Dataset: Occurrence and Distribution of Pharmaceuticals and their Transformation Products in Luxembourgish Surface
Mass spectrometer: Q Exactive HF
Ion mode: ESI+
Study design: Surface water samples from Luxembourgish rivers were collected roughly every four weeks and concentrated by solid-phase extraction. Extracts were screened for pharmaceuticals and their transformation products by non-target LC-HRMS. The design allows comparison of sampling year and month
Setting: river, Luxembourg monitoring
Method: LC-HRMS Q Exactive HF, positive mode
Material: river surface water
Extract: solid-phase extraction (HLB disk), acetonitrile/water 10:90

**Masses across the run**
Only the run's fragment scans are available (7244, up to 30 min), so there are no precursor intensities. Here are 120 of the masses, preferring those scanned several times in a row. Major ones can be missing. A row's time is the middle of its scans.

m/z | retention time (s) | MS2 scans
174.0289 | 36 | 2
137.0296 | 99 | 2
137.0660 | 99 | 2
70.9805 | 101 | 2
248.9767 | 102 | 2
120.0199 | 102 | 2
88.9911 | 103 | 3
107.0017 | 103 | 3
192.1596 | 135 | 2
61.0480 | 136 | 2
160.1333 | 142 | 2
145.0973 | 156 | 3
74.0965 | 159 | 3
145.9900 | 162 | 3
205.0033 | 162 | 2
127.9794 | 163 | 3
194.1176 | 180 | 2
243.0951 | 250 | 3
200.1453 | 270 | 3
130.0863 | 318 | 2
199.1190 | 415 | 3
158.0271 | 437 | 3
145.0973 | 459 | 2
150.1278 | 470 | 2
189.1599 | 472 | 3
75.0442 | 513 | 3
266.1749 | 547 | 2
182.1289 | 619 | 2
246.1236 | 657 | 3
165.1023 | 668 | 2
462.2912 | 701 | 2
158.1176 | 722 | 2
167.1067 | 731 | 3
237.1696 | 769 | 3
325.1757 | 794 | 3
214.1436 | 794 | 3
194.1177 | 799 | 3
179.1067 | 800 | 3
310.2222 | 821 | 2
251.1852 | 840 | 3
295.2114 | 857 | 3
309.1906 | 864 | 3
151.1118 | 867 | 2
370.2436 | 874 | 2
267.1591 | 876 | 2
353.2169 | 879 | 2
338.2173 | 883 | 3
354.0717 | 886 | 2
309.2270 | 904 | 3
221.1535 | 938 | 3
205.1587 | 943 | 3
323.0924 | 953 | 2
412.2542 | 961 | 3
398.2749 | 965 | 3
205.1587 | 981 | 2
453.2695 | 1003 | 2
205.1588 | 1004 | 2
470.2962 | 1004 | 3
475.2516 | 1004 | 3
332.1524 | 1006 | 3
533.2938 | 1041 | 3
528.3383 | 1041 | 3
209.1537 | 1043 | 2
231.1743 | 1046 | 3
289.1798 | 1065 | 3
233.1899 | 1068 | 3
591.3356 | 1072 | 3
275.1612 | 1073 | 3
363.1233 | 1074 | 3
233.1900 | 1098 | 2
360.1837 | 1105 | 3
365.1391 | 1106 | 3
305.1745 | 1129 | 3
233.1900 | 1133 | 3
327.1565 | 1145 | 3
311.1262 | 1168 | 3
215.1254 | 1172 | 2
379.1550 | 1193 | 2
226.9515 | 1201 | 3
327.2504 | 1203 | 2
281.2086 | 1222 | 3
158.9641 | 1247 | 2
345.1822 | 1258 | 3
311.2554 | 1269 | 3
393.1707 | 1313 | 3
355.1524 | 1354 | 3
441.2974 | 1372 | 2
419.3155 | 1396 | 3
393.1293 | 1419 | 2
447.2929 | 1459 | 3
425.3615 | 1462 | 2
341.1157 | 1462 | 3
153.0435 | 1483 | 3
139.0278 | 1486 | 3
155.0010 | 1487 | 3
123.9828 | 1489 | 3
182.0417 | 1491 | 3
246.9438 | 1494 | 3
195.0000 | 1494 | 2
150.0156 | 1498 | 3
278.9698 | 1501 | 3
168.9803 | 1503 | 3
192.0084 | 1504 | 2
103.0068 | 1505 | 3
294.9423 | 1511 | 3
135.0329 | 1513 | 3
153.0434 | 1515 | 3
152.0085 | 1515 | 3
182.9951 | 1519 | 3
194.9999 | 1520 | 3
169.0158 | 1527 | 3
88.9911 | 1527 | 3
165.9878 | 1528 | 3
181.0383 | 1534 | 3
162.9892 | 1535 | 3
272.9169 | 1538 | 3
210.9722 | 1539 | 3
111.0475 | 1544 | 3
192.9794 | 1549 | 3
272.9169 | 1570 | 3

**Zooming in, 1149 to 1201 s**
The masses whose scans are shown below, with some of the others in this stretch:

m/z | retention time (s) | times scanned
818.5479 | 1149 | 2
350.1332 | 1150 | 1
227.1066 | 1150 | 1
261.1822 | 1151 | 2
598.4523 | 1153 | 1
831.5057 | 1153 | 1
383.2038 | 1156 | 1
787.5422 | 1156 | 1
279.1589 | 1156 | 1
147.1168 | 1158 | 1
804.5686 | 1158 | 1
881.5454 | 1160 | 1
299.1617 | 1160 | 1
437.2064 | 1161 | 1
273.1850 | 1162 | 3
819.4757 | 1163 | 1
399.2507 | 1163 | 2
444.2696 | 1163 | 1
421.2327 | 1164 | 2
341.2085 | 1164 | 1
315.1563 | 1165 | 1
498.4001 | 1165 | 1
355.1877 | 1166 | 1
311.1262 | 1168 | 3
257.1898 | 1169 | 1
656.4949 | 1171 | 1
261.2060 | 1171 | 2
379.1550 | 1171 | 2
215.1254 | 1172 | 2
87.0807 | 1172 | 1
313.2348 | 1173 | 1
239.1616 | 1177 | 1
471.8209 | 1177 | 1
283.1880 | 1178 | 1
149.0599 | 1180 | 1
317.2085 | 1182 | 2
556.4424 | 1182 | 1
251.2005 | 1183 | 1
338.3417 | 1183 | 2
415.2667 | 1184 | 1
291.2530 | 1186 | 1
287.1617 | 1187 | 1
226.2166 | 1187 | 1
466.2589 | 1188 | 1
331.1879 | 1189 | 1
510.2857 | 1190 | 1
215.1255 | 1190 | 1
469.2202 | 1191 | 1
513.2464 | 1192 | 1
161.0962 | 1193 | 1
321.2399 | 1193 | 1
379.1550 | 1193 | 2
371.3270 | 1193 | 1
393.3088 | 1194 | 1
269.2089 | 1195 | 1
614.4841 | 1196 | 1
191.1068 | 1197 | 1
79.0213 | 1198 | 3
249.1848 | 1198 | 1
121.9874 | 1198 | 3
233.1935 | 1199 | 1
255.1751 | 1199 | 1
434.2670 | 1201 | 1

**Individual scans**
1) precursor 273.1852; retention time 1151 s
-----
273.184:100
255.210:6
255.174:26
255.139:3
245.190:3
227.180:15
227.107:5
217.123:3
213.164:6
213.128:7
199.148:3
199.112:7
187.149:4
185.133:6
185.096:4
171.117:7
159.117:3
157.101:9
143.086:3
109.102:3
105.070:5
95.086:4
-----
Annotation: The ion is C18H25O2+.
Peaks:
95.086 = C7H11+
105.070 = C8H9+
109.102 = C8H13+
143.086 = C11H11+
157.101 = C12H13+
159.117 = C12H15+
171.117 = C13H15+
185.096 = C13H13O+ (loss of C5H12O)
185.133 = C14H17+ (loss of C4H8O2)
187.149 = C14H19+ (loss of C4H6O2)
199.112 = C14H15O+ (loss of C4H10O)
199.148 = C15H19+ (loss of C3H6O2)
213.128 = C15H17O+ (loss of C3H8O)
213.164 = C16H21+ (loss of C2H4O2)
217.123 = C14H17O2+ (loss of C4H8)
227.180 = C17H23+ (loss of CH2O2)
245.190 = C17H25O+ (loss of CO)
255.174 = C18H23O+ (loss of H2O)
273.184 = precursor

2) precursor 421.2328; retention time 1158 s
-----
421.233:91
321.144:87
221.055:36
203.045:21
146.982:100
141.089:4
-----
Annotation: Ion C18H39NaO7P+, likely [M+Na]+ of C18H39O7P; structure open.
Chance of each structure for C18H39O7P [M+Na]+:
0.17 Tri(butoxyethyl)phosphate, CCCCOCCOP(=O)(OCCOCCCC)OCCOCCCC
0.83 not listed
Peaks:
146.982 = C2H5NaO4P+
203.045 = C6H13NaO4P+
221.055 = C6H15NaO5P+
321.144 = C12H27NaO6P+
421.233 = precursor

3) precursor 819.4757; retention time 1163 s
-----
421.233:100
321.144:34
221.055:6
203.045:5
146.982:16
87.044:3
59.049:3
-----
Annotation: Comes out with scan 2, and together they fit one molecule, C18H39O7P, as [M+Na]+ there and [2M+Na]+ here. That would make the ion C36H78NaO14P2+.
Peaks:
221.055 = C6H15NaO5P+
321.144 = C12H27NaO6P+
421.233 = C18H39NaO7P+

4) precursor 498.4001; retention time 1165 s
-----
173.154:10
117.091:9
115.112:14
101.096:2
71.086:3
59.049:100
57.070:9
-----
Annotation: Ion C25H56NO8+, likely [M+NH4]+ of C25H52O8; structure open. Likely class: Organooxygen compounds.
Chance of each structure for C25H52O8 [M+NH4]+:
0.25 CCCCOCC(C)OCC(C)OCC(C)OCC(C)OCC(C)OCC(C)OCC(C)O
0.07 CCCCOC(C)COC(C)COC(C)COC(C)COC(C)COC(C)COC(C)CO
0.68 not listed
Peaks:
57.070 = C4H9+
59.049 = C3H7O+
115.112 = C7H15O+
117.091 = C6H13O2+
173.154 = C10H21O2+

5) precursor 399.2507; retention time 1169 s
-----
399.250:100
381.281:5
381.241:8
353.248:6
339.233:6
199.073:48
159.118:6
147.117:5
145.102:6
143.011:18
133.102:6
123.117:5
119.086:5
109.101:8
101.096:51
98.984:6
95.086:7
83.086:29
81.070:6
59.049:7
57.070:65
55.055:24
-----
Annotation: Appears at about the same time as scan 2, and together they fit one molecule, C18H39O7P, as [M+Na]+ there and [M+H]+ here. Formula C18H39O7P, ion [M+H]+. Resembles Tri(butoxyethyl)phosphate (C(COP(=O)(OCCOCCCC)OCCOCCCC)OCCCC) but not peak for peak; possibly an isomer. (Organic phosphoric acids and derivatives).
Peaks:
55.055 = C4H7+
57.070 = C4H9+
59.049 = C3H7O+
83.086 = C6H11+
98.984 = H4O4P+
101.096 = C6H13O+
143.011 = C2H8O5P+
199.073 = C6H16O5P+
399.250 = precursor

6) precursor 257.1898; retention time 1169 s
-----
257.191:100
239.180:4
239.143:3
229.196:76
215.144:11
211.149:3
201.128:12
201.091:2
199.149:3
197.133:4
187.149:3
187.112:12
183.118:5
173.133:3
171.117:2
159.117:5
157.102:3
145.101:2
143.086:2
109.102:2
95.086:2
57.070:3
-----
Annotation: The ion is C18H25O+.
Peaks:
159.117 = C12H15+ (loss of C6H10O)
173.133 = C13H17+ (loss of C5H8O)
183.118 = C14H15+ (loss of C4H10O)
187.112 = C13H15O+ (loss of C5H10)
187.149 = C14H19+ (loss of C4H6O)
197.133 = C15H17+ (loss of C3H8O)
199.149 = C15H19+ (loss of C3H6O)
201.128 = C14H17O+ (loss of C4H8)
211.149 = C16H19+ (loss of C2H6O)
215.144 = C15H19O+ (loss of C3H6)
229.196 = C17H25+ (loss of CO)
239.180 = C18H23+ (loss of H2O)
257.191 = precursor

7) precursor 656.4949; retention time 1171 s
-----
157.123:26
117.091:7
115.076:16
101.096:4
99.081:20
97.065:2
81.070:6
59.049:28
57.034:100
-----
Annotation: Ion C33H70NO11+, likely [M+NH4]+ of C33H66O11; structure open.
Chance of each structure for C33H66O11 [M+NH4]+:
0.10 C=CCOCC(C)OCC(C)OCC(C)OCC(C)OCC(C)OCC(C)OCC(C)OCC(C)OCC(C)OCC(C)O (in silico)
0.08 C=CCOC(C)COC(C)COC(C)COC(C)COC(C)COC(C)COC(C)COC(C)COC(C)COC(C)CO (in silico)
0.03 CCC(C)(C)C(=O)OCC(C)OCC(C)OCC(C)OCC(C)OCC(C)OCC(C)OCC(C)OCC(C)OCC(C)O
0.03 C=CCOCCCOCCCOCCCOCCCOCCCOCCCOCCCOCCCOCCCOCC(C)O
0.76 not listed
Peaks:
57.034 = C3H5O+
59.049 = C3H7O+
81.070 = C6H9+
99.081 = C6H11O+
115.076 = C6H11O2+
117.091 = C6H13O2+
157.123 = C9H17O2+

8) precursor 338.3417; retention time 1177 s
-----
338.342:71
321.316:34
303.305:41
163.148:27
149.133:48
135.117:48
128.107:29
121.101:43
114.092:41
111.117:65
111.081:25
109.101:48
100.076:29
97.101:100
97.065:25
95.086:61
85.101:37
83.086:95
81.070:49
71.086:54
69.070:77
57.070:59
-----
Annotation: FA 22:1 amide, C22H43NO, [M+H]+ (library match).
Peaks:
57.070 = C4H9+
69.070 = C5H9+
71.086 = C5H11+
81.070 = C6H9+
83.086 = C6H11+
85.101 = C6H13+
95.086 = C7H11+
97.065 = C6H9O+
97.101 = C7H13+
100.076 = C5H10NO+
109.101 = C8H13+
111.081 = C7H11O+
111.117 = C8H15+
114.092 = C6H12NO+
121.101 = C9H13+
128.107 = C7H14NO+
135.117 = C10H15+
149.133 = C11H17+
163.148 = C12H19+
303.305 = C22H39+ (loss of H2O + NH3)
321.316 = C22H41O+ (loss of NH3)
338.342 = precursor

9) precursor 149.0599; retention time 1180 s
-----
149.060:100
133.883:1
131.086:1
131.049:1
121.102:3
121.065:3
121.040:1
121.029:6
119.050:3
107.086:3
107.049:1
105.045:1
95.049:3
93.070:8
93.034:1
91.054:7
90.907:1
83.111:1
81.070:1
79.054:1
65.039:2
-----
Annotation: The ion is C9H9O2+.
Peaks:
65.039 = C5H5+ (loss of C4H4O2)
79.054 = C6H7+ (loss of C3H2O2)
91.054 = C7H7+ (loss of C2H2O2)
93.034 = C6H5O+ (loss of C3H4O)
93.070 = C7H9+ (loss of C2O2)
95.049 = C6H7O+ (loss of C3H2O)
107.049 = C7H7O+ (loss of C2H2O)
119.050 = C8H7O+ (loss of CH2O)
121.029 = C7H5O2+ (loss of C2H4)
121.065 = C8H9O+ (loss of CO)
131.049 = C9H7O+ (loss of H2O)
149.060 = precursor

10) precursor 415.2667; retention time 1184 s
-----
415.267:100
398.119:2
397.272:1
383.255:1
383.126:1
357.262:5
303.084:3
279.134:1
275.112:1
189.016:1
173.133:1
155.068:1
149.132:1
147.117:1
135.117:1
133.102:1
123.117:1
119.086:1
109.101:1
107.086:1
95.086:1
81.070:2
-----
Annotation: Ion C20H40NaO7+, likely [M+Na]+ of C20H40O7; structure open. This ion alone may not settle the call.
Peaks:
81.070 = C6H9+
95.086 = C7H11+
107.086 = C8H11+
109.101 = C8H13+
119.086 = C9H11+
123.117 = C9H15+
133.102 = C10H13+
135.117 = C10H15+
147.117 = C11H15+
149.132 = C11H17+
155.068 = C6H12NaO3+
173.133 = C13H17+
275.112 = C10H20NaO7+
357.262 = C18H38NaO5+ (loss of C2H2O2)
415.267 = precursor

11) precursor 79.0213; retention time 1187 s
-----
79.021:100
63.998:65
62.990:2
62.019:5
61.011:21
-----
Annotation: Dimethyl sulfoxide, C[S+](C)[O-]; C2H6OS, [M+H]+. No standard was run.
Chance of each structure for C2H6OS [M+H]+:
0.90 Dimethyl sulfoxide, C[S+](C)[O-]
0.10 not listed
Peaks:
61.011 = C2H5S+ (loss of H2O)
79.021 = precursor

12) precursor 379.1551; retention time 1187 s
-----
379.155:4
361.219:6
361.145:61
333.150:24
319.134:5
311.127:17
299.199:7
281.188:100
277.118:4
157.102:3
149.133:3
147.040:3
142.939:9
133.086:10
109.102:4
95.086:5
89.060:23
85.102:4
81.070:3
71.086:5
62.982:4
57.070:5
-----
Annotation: Neutral losses: H2O to 361.145, CH2O2 to 333.150. Small ions: 133.086 C6H13O3+, 95.086 C7H11+, 89.060 C4H9O2+, 71.086 C5H11+. Possible markers: 89.060 (polyethylene glycol unit).

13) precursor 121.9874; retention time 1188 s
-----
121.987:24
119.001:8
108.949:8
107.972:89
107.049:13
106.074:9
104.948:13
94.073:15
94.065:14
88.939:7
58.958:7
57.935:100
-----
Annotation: Likely inorganic or metal-containing ion. A better scan would help confirm this.

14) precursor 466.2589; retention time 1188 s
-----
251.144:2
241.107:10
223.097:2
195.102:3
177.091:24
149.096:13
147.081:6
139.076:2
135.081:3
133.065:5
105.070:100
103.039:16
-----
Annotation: Ion C28H36NO5+, likely [M+NH4]+ of C28H32O5; structure open.
Peaks:
103.039 = C4H7O3+
105.070 = C8H9+
133.065 = C9H9O+
147.081 = C10H11O+
149.096 = C10H13O+
177.091 = C11H13O2+
241.107 = C12H17O5+

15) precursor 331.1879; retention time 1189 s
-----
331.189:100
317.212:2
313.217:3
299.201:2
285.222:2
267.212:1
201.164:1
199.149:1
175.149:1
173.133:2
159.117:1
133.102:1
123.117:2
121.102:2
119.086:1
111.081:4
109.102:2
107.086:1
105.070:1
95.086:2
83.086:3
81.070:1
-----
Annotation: Tentative composition C18H28NaO4+. This ion alone may not settle the call.
Peaks:
81.070 = C6H9+
83.086 = C6H11+
95.086 = C7H11+
105.070 = C8H9+
107.086 = C8H11+
109.102 = C8H13+
111.081 = C7H11O+
119.086 = C9H11+
121.102 = C9H13+
123.117 = C9H15+
133.102 = C10H13+
159.117 = C12H15+
173.133 = C13H17+
175.149 = C13H19+
199.149 = C15H19+
201.164 = C15H21+
331.189 = precursor

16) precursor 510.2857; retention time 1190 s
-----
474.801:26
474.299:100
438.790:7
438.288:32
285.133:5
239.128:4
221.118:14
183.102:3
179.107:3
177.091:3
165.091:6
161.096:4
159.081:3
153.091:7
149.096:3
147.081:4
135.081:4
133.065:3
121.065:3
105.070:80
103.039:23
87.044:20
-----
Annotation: Small ions: 105.070 C8H9+, 103.039 C4H7O3+, 87.044 C4H7O2+.

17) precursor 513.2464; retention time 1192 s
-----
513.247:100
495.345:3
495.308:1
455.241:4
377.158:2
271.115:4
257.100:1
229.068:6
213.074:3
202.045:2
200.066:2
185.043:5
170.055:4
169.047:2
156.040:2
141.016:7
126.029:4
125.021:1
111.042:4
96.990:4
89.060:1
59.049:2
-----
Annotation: Ion C27H38NaO8+, likely [M+Na]+ of C27H38O8; structure open.
Peaks:
59.049 = C3H7O+
96.990 = C2H2NaO3+
111.042 = C4H8NaO2+
125.021 = C4H6NaO3+
141.016 = C4H6NaO4+
169.047 = C6H10NaO4+
185.043 = C6H10NaO5+
213.074 = C8H14NaO5+
229.068 = C8H14NaO6+
257.100 = C10H18NaO6+
271.115 = C11H20NaO6+
377.158 = C18H26NaO7+
455.241 = C25H36NaO6+ (loss of C2H2O2)
513.247 = precursor

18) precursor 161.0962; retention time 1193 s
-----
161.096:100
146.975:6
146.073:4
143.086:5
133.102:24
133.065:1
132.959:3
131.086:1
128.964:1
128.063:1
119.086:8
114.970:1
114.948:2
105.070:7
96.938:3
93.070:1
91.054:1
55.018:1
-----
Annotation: The ion is C11H13O+. A better scan would help confirm this.
Peaks:
105.070 = C8H9+ (loss of C3H4O)
119.086 = C9H11+ (loss of C2H2O)
131.086 = C10H11+ (loss of CH2O)
133.065 = C9H9O+ (loss of C2H4)
133.102 = C10H13+ (loss of CO)
143.086 = C11H11+ (loss of H2O)
146.073 = C10H10O+•
161.096 = precursor

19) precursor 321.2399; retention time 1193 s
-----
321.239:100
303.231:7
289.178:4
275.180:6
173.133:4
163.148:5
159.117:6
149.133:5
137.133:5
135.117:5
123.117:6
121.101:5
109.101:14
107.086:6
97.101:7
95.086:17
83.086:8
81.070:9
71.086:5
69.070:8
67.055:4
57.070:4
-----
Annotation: Tentative composition C18H34NaO3+.
Peaks:
57.070 = C4H9+
67.055 = C5H7+
69.070 = C5H9+
71.086 = C5H11+
81.070 = C6H9+
83.086 = C6H11+
95.086 = C7H11+
97.101 = C7H13+
107.086 = C8H11+
109.101 = C8H13+
121.101 = C9H13+
123.117 = C9H15+
135.117 = C10H15+
137.133 = C10H17+
149.133 = C11H17+
159.117 = C12H15+
163.148 = C12H19+
173.133 = C13H17+
303.231 = C18H32NaO2+ (loss of H2O)
321.239 = precursor

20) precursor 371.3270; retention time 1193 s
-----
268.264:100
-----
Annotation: The ion is C21H43N2O3+.
Peaks:
268.264 = C17H34NO+

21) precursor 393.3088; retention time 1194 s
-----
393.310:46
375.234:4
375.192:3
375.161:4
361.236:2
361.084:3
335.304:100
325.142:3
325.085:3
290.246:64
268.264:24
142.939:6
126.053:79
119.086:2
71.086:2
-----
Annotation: [M+Na]+ of C21H42N2O3; probably Myristamidopropyl betaine, CCCCCCCCCCCCCC(=O)NCCC[N+](C)(C)CC(=O)[O-] or a near isomer. Likely class: Carboxylic acids and derivatives.
Peaks:
126.053 = C4H9NNaO2+
268.264 = C17H34NO+
290.246 = C17H33NNaO+
335.304 = C19H40N2NaO+ (loss of C2H2O2)
393.310 = precursor

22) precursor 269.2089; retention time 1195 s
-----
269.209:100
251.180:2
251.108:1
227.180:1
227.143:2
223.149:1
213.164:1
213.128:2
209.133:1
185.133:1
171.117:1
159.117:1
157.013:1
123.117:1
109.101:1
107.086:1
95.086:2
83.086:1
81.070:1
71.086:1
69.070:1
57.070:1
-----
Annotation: The ion is C14H30NaO3+. This ion alone may not settle the call.

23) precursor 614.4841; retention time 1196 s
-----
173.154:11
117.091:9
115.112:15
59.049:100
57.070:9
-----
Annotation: Ion C31H68NO10+, likely [M+NH4]+ of C31H64O10; structure open. Likely class: Organooxygen compounds.
Chance of each structure for C31H64O10 [M+NH4]+:
0.46 CCCCOCC(C)OCC(C)OCC(C)OCC(C)OCC(C)OCC(C)OCC(C)OCC(C)OCC(C)O
0.09 CCCCOC(C)COC(C)COC(C)COC(C)COC(C)COC(C)COC(C)COC(C)COC(C)CO
0.45 not listed
Peaks:
57.070 = C4H9+
59.049 = C3H7O+
115.112 = C7H15O+
117.091 = C6H13O2+
173.154 = C10H21O2+

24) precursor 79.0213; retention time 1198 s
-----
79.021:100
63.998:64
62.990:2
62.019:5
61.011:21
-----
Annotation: Dimethyl sulfoxide, C[S+](C)[O-]; C2H6OS, [M+H]+. No standard was run.
Chance of each structure for C2H6OS [M+H]+:
0.90 Dimethyl sulfoxide, C[S+](C)[O-]
0.10 not listed
Peaks:
61.011 = C2H5S+ (loss of H2O)
79.021 = precursor

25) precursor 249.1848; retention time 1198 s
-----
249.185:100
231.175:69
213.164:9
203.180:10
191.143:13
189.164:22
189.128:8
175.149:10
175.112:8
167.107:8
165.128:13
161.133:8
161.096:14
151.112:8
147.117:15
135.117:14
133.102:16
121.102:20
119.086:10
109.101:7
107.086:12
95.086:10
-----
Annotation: Ion C16H25O2+, likely [M+H]+ of C16H24O2; structure open.
Peaks:
95.086 = C7H11+
107.086 = C8H11+
109.101 = C8H13+
119.086 = C9H11+
121.102 = C9H13+
133.102 = C10H13+
135.117 = C10H15+
147.117 = C11H15+
151.112 = C10H15O+ (loss of C6H10O)
161.096 = C11H13O+ (loss of C5H12O)
161.133 = C12H17+ (loss of C4H8O2)
165.128 = C11H17O+ (loss of C5H8O)
167.107 = C10H15O2+ (loss of C6H10)
175.112 = C12H15O+ (loss of C4H10O)
175.149 = C13H19+ (loss of C3H6O2)
189.128 = C13H17O+ (loss of C3H8O)
189.164 = C14H21+ (loss of C2H4O2)
191.143 = C13H19O+ (loss of C3H6O)
203.180 = C15H23+ (loss of CH2O2)
213.164 = C16H21+ (loss of 2 H2O)
231.175 = C16H23O+ (loss of H2O)
249.185 = precursor

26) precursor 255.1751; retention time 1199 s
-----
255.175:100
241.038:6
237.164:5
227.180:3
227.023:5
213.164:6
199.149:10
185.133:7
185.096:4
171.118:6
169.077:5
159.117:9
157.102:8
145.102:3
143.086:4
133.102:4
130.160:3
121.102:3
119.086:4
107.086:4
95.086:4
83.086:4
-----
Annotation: The ion is C13H28NaOS+. This ion alone may not settle the call.

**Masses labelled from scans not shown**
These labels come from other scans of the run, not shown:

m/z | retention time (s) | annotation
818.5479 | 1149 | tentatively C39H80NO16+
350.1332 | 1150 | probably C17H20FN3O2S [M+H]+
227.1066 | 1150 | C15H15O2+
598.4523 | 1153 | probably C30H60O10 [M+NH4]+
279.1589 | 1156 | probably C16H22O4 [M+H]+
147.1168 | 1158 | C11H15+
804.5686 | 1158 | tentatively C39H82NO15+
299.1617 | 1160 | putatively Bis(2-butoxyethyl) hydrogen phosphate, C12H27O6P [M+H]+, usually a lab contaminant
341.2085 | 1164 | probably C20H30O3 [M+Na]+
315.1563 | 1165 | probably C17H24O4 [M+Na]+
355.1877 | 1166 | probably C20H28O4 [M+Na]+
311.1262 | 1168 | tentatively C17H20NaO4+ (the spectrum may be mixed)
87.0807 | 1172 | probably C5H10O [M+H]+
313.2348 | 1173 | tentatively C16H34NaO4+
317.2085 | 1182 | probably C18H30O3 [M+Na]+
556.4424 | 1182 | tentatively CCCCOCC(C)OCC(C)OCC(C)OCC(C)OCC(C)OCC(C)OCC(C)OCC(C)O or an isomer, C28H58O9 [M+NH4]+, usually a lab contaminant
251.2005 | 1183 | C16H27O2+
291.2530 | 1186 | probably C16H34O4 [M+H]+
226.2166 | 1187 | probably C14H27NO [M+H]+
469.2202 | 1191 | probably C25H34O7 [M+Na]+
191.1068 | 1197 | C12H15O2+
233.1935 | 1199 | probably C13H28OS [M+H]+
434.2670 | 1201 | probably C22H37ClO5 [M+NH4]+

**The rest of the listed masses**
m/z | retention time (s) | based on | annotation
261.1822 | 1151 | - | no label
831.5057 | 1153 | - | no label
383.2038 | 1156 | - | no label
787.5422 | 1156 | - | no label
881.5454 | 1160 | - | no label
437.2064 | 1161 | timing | probably [M+K]+ of the molecule that gives 399.2507 (tentatively Tri(butoxyethyl)phosphate or an isomer), usually a lab contaminant
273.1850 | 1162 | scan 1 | C18H25O2+
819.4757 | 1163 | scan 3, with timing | probably [2M+Na]+ of the molecule that gives 399.2507 (tentatively Tri(butoxyethyl)phosphate or an isomer), usually a lab contaminant
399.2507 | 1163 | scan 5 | tentatively Tri(butoxyethyl)phosphate or an isomer, C18H39O7P [M+H]+, usually a lab contaminant
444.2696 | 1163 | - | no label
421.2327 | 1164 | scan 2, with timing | probably [M+Na]+ of the molecule that gives 399.2507 (tentatively Tri(butoxyethyl)phosphate or an isomer), usually a lab contaminant
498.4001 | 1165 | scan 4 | probably C25H52O8 [M+NH4]+
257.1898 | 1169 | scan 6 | C18H25O+
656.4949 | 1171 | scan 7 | probably C33H66O11 [M+NH4]+
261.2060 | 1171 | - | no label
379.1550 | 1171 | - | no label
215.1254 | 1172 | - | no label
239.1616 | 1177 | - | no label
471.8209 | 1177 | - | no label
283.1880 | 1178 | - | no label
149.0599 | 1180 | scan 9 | C9H9O2+
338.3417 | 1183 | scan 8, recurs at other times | putatively FA 22:1 amide, C22H43NO [M+H]+, usually a lab contaminant (perhaps background, or a peak's tail)
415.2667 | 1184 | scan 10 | probably C20H40O7 [M+Na]+
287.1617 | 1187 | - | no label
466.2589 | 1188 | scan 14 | probably C28H32O5 [M+NH4]+
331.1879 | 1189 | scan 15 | tentatively C18H28NaO4+
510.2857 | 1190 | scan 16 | no label
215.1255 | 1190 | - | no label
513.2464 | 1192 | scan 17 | probably C27H38O8 [M+Na]+
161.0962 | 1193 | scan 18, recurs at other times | probably C11H13O+ (perhaps background, or a peak's tail)
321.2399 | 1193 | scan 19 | tentatively C18H34NaO3+
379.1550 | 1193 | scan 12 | no label
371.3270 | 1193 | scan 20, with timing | probably [M+H]+ of the molecule that gives 393.3088 (likely Myristamidopropyl betaine or an isomer), usually a lab contaminant
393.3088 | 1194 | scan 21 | likely Myristamidopropyl betaine or an isomer, C21H42N2O3 [M+Na]+, usually a lab contaminant
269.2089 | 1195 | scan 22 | probably C14H30NaO3+
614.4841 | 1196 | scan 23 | probably C31H64O10 [M+NH4]+
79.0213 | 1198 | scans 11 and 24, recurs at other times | Dimethyl sulfoxide, C2H6OS [M+H]+, usually a lab contaminant (perhaps background, or a peak's tail)
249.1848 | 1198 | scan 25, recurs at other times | probably C16H24O2 [M+H]+ (perhaps background, or a peak's tail)
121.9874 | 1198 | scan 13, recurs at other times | probably an inorganic or metal-containing ion (perhaps background, or a peak's tail)
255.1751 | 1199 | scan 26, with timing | probably [M+Na]+ of the molecule that gives 233.1935 (C13H28OS)

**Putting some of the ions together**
- At 1163 s, 4 masses probably come from one molecule, tentatively Tri(butoxyethyl)phosphate or an isomer (C18H39O7P), usually a lab contaminant: 399.2507 [M+H]+, 421.2327 [M+Na]+, 437.2064 [M+K]+ and 819.4757 [2M+Na]+.
- At 1194 s, 2 masses probably come from one molecule, likely Myristamidopropyl betaine or an isomer (C21H42N2O3), usually a lab contaminant: 393.3088 [M+Na]+ and 371.3270 [M+H]+.
- At 1199 s, 2 masses probably come from one molecule, C13H28OS: 233.1935 [M+H]+ and 255.1751 [M+Na]+.